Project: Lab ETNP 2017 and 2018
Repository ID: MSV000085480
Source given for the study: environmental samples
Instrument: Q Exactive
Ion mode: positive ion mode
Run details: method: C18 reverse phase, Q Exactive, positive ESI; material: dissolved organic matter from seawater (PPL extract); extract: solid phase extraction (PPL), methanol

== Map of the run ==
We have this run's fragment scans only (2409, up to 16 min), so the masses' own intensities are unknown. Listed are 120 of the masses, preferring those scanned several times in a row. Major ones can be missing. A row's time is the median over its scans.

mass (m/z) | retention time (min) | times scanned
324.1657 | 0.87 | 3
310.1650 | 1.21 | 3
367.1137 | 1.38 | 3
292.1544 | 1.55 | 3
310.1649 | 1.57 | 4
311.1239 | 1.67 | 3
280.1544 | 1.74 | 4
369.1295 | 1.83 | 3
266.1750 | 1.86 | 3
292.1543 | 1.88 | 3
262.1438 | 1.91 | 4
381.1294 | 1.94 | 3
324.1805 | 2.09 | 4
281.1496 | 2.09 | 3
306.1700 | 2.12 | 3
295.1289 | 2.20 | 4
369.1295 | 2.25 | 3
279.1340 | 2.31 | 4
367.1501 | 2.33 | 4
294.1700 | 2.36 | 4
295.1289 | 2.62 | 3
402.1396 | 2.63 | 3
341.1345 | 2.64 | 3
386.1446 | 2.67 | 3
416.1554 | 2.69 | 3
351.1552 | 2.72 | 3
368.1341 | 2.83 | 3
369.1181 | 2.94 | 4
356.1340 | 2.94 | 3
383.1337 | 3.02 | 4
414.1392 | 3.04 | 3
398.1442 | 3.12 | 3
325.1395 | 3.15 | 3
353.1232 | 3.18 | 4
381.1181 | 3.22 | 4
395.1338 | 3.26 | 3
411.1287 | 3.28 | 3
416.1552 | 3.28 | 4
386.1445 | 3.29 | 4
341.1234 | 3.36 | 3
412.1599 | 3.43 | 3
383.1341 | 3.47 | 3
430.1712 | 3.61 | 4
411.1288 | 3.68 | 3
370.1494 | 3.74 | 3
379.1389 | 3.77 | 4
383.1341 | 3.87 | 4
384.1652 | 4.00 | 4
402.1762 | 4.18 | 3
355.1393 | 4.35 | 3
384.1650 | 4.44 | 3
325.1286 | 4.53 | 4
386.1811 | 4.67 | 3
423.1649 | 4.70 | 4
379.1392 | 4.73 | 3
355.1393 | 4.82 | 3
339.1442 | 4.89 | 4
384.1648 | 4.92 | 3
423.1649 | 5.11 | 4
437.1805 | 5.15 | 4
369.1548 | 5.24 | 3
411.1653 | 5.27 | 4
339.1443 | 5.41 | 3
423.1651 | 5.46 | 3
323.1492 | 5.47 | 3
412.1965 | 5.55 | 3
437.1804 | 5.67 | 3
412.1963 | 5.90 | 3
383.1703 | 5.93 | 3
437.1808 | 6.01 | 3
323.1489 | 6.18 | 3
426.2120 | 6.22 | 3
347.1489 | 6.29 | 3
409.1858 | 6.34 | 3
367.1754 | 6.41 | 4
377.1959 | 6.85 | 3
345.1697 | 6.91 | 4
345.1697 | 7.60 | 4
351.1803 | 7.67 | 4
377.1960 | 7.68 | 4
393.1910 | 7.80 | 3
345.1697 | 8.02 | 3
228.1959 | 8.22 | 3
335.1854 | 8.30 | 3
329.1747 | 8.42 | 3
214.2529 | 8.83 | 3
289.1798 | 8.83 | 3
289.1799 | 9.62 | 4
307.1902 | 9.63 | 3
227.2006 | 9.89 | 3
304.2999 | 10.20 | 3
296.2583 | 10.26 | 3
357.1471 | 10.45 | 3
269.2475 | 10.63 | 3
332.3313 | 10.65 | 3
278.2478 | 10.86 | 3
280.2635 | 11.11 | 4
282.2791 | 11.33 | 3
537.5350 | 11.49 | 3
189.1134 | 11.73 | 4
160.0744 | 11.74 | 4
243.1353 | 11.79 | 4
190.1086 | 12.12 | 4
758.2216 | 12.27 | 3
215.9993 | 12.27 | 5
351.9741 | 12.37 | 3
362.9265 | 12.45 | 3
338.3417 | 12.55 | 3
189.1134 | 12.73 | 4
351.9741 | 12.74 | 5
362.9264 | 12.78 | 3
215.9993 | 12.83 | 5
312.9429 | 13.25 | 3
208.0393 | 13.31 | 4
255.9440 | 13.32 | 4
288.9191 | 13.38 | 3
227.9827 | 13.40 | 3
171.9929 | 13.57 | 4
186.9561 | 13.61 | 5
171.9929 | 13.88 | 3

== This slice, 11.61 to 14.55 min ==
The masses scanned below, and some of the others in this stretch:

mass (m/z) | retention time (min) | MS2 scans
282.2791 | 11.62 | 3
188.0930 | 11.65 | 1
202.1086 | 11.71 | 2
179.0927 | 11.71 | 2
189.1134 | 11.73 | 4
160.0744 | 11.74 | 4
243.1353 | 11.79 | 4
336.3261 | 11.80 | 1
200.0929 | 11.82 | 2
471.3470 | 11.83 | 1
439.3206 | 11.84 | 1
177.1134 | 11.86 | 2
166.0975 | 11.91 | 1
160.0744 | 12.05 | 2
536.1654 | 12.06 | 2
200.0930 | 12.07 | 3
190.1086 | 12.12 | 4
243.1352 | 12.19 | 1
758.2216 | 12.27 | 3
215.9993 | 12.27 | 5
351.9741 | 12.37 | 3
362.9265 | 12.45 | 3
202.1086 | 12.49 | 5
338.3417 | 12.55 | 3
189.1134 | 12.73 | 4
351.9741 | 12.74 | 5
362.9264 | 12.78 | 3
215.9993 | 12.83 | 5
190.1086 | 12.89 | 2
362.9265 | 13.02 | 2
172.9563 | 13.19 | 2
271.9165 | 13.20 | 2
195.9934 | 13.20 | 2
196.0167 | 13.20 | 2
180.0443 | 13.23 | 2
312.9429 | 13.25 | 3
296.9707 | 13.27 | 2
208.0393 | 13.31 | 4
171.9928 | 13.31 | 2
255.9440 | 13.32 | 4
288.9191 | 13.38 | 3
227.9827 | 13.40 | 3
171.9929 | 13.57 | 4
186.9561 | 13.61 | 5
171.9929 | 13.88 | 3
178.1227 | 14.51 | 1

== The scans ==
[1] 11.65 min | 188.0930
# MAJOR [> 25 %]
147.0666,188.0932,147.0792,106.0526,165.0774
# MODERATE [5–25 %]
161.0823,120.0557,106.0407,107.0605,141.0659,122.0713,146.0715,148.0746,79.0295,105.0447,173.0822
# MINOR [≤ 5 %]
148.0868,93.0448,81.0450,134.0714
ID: The ion is C9H10N5+. Confidence 0.98.
Assigned peaks:
188.0932 C9H10N5+ precursor
161.0823 C8H9N4+ (loss of HCN)
148.0868 C8H10N3+ (loss of CN2)
147.0792 C8H9N3+•
147.0666 C7H7N4+ (loss of C2H3N)
146.0715 C8H8N3+ (loss of CH2N2)
134.0714 C7H8N3+ (loss of C2H2N2)
122.0713 C6H8N3+ (loss of C3H2N2)
120.0557 C6H6N3+ (loss of C3H4N2)
107.0605 C6H7N2+ (loss of C3H3N3)
106.0526 C6H6N2+•
106.0407 C5H4N3+ (loss of C4H6N2)
105.0447 C6H5N2+ (loss of C3H5N3)
93.0448 C5H5N2+ (loss of C4H5N3)
81.0450 C4H5N2+
79.0295 C4H3N2+

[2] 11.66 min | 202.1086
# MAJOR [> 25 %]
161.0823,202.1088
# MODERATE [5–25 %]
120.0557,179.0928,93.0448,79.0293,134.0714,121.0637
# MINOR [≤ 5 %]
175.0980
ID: The ion is C10H12N5+. Confidence 0.99.
Assigned peaks:
202.1088 C10H12N5+ precursor
175.0980 C9H11N4+ (loss of HCN)
161.0823 C8H9N4+ (loss of C2H3N)
134.0714 C7H8N3+ (loss of C3H4N2)
120.0557 C6H6N3+ (loss of C4H6N2)
93.0448 C5H5N2+
79.0293 C4H3N2+

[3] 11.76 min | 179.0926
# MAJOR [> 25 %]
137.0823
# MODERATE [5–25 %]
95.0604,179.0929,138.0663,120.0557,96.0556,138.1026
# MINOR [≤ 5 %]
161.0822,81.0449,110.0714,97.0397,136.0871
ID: The ion is C8H11N4O+. Confidence 0.96.
Assigned peaks:
179.0929 C8H11N4O+ precursor
161.0822 C8H9N4+ (loss of H2O)
138.0663 C6H8N3O+ (loss of C2H3N)
137.0823 C6H9N4+ (loss of C2H2O)
136.0871 C7H10N3+ (loss of HNCO)
120.0557 C6H6N3+ (loss of C2H5NO)
110.0714 C5H8N3+ (loss of C3H3NO)
97.0397 C4H5N2O+ (loss of C4H6N2)
96.0556 C4H6N3+ (loss of C4H5NO)
95.0604 C5H7N2+ (loss of C3H4N2O)
81.0449 C4H5N2+ (loss of C4H6N2O)

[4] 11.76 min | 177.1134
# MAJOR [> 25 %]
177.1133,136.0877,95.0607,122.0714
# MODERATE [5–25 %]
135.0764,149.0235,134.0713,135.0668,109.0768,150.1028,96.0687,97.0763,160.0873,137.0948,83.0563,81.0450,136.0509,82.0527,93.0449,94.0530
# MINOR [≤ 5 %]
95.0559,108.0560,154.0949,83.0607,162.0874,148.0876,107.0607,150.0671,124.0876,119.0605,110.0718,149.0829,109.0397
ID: The ion is C9H13N4+. Confidence 1.00.
Assigned peaks:
177.1133 C9H13N4+ precursor
160.0873 C9H10N3+ (loss of NH3)
150.1028 C8H12N3+ (loss of HCN)
149.0829 C7H9N4+ (loss of C2H4)
148.0876 C8H10N3+ (loss of CH3N)
137.0948 C7H11N3+•
136.0877 C7H10N3+ (loss of C2H3N)
135.0668 C6H7N4+ (loss of C3H6)
134.0713 C7H8N3+ (loss of C2H5N)
124.0876 C6H10N3+ (loss of C3H3N)
122.0714 C6H8N3+ (loss of C3H5N)
119.0605 C7H7N2+ (loss of C2H6N2)
110.0718 C5H8N3+ (loss of C4H5N)
109.0768 C6H9N2+ (loss of C3H4N2)
108.0560 C5H6N3+ (loss of C4H7N)
107.0607 C6H7N2+ (loss of C3H6N2)
97.0763 C5H9N2+ (loss of C4H4N2)
95.0607 C5H7N2+ (loss of C4H6N2)
93.0449 C5H5N2+ (loss of C4H8N2)
83.0607 C4H7N2+ (loss of C5H6N2)
81.0450 C4H5N2+ (loss of C5H8N2)

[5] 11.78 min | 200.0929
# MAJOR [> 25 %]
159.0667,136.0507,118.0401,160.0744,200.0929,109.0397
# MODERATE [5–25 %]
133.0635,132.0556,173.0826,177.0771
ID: The ion is C10H10N5+. Confidence 0.93.
Assigned peaks:
200.0929 C10H10N5+ precursor
173.0826 C9H9N4+ (loss of HCN)
160.0744 C8H8N4+•
159.0667 C8H7N4+ (loss of C2H3N)
133.0635 C7H7N3+•
132.0556 C7H6N3+ (loss of C3H4N2)
118.0401 C6H4N3+ (loss of C4H6N2)

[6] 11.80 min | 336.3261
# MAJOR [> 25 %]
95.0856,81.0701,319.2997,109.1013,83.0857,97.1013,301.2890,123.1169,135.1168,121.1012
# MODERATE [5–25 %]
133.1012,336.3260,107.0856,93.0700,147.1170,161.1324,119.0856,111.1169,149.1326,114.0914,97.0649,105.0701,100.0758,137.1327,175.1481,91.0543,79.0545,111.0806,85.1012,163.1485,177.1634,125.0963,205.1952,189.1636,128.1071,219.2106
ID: Likely formula C22H41NO ([M+H]+, ion C22H42NO+). Confidence 0.95.
Assigned peaks:
336.3260 C22H42NO+ precursor
319.2997 C22H39O+ (loss of NH3)
301.2890 C22H37+ (loss of H2O + NH3)
219.2106 C16H27+
205.1952 C15H25+
177.1634 C13H21+
175.1481 C13H19+
163.1485 C12H19+
161.1324 C12H17+
149.1326 C11H17+
147.1170 C11H15+
137.1327 C10H17+
135.1168 C10H15+
133.1012 C10H13+
128.1071 C7H14NO+
125.0963 C8H13O+
123.1169 C9H15+
121.1012 C9H13+
119.0856 C9H11+
114.0914 C6H12NO+
111.1169 C8H15+
111.0806 C7H11O+
109.1013 C8H13+
107.0856 C8H11+
105.0701 C8H9+
100.0758 C5H10NO+
97.1013 C7H13+
97.0649 C6H9O+
95.0856 C7H11+
93.0700 C7H9+
91.0543 C7H7+
85.1012 C6H13+
83.0857 C6H11+
81.0701 C6H9+
79.0545 C6H7+

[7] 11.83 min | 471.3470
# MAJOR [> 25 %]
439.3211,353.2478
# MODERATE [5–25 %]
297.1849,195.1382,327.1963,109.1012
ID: The ion is C30H47O4+. Confidence 1.00.
Assigned peaks:
439.3211 C29H43O3+ (loss of CH4O)
353.2478 C24H33O2+
327.1963 C21H27O3+
297.1849 C20H25O2+
195.1382 C12H19O2+
109.1012 C8H13+

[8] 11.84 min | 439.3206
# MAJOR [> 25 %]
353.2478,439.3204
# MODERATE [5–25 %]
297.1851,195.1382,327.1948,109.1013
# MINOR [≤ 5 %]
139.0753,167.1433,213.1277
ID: The ion is C29H43O3+. Confidence 0.97.
Assigned peaks:
439.3204 C29H43O3+ precursor
353.2478 C24H33O2+ (loss of C5H10O)
327.1948 C21H27O3+
297.1851 C20H25O2+
213.1277 C15H17O+
195.1382 C12H19O2+
167.1433 C11H19O+
139.0753 C8H11O2+
109.1013 C8H13+

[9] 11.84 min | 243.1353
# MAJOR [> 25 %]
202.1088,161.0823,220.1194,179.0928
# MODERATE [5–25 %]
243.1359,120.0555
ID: The ion is C12H15N6+. Another ion of the same compound would help confirm this. Confidence 0.97.
Assigned peaks:
243.1359 C12H15N6+ precursor
202.1088 C10H12N5+ (loss of C2H3N)
161.0823 C8H9N4+ (loss of C4H6N2)
120.0555 C6H6N3+

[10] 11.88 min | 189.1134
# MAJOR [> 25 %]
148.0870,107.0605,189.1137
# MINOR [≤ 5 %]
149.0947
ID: The ion is C10H13N4+. Confidence 0.99.
Assigned peaks:
189.1137 C10H13N4+ precursor
148.0870 C8H10N3+ (loss of C2H3N)
107.0605 C6H7N2+ (loss of C4H6N2)

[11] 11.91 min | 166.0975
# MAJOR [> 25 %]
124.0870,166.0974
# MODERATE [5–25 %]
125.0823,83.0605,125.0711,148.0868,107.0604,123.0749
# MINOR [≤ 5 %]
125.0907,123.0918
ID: Likely formula C8H11N3O ([M+H]+, ion C8H12N3O+). Confidence 0.89.
Assigned peaks:
166.0974 C8H12N3O+ precursor
148.0868 C8H10N3+ (loss of H2O)
125.0711 C6H9N2O+ (loss of C2H3N)
124.0870 C6H10N3+ (loss of C2H2O)
123.0918 C7H11N2+ (loss of HNCO)
107.0604 C6H7N2+ (loss of C2H5NO)
83.0605 C4H7N2+ (loss of C4H5NO)
Structure candidates for C8H11N3O [M+H]+, most likely first:
N-(2,5-dimethylpyrimidin-4-yl)acetamide, CC(=O)Nc1nc(C)ncc1C (in silico), p=0.09
CC(=O)Nc1cnc(C)nc1C (in silico), p=0.04
CC(=O)Nc1nc(C)cnc1C (in silico), p=0.04
not listed, p=0.83

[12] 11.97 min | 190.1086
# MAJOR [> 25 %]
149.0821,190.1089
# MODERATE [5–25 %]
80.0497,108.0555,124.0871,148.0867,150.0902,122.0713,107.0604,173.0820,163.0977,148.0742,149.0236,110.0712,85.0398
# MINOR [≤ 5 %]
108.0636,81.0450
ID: The ion is C9H12N5+. Confidence 0.99.
Assigned peaks:
190.1089 C9H12N5+ precursor
173.0820 C9H9N4+ (loss of NH3)
163.0977 C8H11N4+ (loss of HCN)
149.0821 C7H9N4+ (loss of C2H3N)
148.0867 C8H10N3+ (loss of CH2N2)
124.0871 C6H10N3+ (loss of C3H2N2)
122.0713 C6H8N3+ (loss of C3H4N2)
110.0712 C5H8N3+ (loss of C4H4N2)
108.0555 C5H6N3+ (loss of C4H6N2)
107.0604 C6H7N2+ (loss of C3H5N3)
81.0450 C4H5N2+
80.0497 C5H6N+

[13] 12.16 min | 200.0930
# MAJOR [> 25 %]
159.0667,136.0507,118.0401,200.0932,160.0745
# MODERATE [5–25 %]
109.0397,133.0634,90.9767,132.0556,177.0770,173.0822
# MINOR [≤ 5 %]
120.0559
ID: The ion is C10H10N5+. Confidence 0.93.
Assigned peaks:
200.0932 C10H10N5+ precursor
173.0822 C9H9N4+ (loss of HCN)
160.0745 C8H8N4+•
159.0667 C8H7N4+ (loss of C2H3N)
133.0634 C7H7N3+•
132.0556 C7H6N3+ (loss of C3H4N2)
120.0559 C6H6N3+ (loss of C4H4N2)
118.0401 C6H4N3+ (loss of C4H6N2)

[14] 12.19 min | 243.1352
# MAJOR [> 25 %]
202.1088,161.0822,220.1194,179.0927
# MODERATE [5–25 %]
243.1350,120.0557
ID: The ion is C12H15N6+. Another ion of the same compound would help confirm this. Confidence 0.98.
Assigned peaks:
243.1350 C12H15N6+ precursor
202.1088 C10H12N5+ (loss of C2H3N)
161.0822 C8H9N4+ (loss of C4H6N2)
120.0557 C6H6N3+

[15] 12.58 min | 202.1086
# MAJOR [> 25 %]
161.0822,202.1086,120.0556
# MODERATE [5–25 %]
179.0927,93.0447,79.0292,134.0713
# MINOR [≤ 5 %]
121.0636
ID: The ion is C10H12N5+. Confidence 0.99.
Assigned peaks:
202.1086 C10H12N5+ precursor
161.0822 C8H9N4+ (loss of C2H3N)
134.0713 C7H8N3+ (loss of C3H4N2)
120.0556 C6H6N3+ (loss of C4H6N2)
93.0447 C5H5N2+
79.0292 C4H3N2+

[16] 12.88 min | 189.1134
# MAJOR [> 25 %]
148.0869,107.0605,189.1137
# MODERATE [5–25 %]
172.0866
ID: The ion is C10H13N4+. Confidence 0.99.
Assigned peaks:
189.1137 C10H13N4+ precursor
172.0866 C10H10N3+ (loss of NH3)
148.0869 C8H10N3+ (loss of C2H3N)
107.0605 C6H7N2+ (loss of C4H6N2)

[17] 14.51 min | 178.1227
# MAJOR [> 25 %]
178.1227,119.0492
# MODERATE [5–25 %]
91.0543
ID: The ion is C11H16NO+. Confidence 1.00.
Assigned peaks:
178.1227 C11H16NO+ precursor
119.0492 C8H7O+ (loss of C3H9N)
91.0543 C7H7+ (loss of C4H9NO)
Structure candidates for C11H16NO [M]+, most likely first:
trimethyl(phenacyl)azanium, C[N+](C)(C)CC(=O)c1ccccc1, p=0.51
not listed, p=0.49

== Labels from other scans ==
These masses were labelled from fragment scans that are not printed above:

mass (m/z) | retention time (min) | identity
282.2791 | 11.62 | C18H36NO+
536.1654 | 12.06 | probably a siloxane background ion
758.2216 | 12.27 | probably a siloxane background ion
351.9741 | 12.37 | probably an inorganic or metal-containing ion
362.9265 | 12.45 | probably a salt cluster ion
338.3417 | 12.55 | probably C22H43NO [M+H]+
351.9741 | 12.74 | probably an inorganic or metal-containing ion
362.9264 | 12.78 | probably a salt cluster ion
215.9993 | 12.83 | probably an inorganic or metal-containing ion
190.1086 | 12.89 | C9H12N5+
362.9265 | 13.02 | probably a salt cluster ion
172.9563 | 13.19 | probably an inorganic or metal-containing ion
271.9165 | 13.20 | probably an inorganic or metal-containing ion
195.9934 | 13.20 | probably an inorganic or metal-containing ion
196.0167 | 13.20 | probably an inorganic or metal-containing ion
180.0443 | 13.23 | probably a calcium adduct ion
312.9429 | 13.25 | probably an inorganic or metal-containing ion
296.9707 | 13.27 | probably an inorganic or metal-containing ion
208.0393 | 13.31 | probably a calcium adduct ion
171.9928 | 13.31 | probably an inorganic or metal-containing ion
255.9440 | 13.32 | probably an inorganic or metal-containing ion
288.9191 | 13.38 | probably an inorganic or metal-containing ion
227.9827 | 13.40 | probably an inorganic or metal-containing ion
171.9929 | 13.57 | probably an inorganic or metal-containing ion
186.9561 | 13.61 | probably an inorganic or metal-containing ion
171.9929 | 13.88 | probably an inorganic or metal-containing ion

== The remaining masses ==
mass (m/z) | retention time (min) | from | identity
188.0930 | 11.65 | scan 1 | C9H10N5+
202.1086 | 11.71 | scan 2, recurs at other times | C10H12N5+ (perhaps background, or a peak's tail)
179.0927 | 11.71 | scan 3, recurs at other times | C8H11N4O+ (perhaps background, or a peak's tail)
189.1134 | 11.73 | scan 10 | C10H13N4+
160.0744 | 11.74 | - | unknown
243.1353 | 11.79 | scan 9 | probably C12H15N6+
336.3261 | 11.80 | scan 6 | probably C22H41NO [M+H]+
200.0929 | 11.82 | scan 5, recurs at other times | C10H10N5+ (perhaps background, or a peak's tail)
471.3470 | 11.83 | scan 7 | C30H47O4+
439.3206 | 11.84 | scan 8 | C29H43O3+
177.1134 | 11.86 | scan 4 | C9H13N4+
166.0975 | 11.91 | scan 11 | probably C8H11N3O [M+H]+
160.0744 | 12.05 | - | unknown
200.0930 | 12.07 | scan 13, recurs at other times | C10H10N5+ (perhaps background, or a peak's tail)
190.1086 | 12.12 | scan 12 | C9H12N5+
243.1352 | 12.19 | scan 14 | probably C12H15N6+
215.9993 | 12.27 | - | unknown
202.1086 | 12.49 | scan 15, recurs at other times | C10H12N5+ (perhaps background, or a peak's tail)
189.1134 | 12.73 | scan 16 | C10H13N4+
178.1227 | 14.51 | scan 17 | C11H16NO+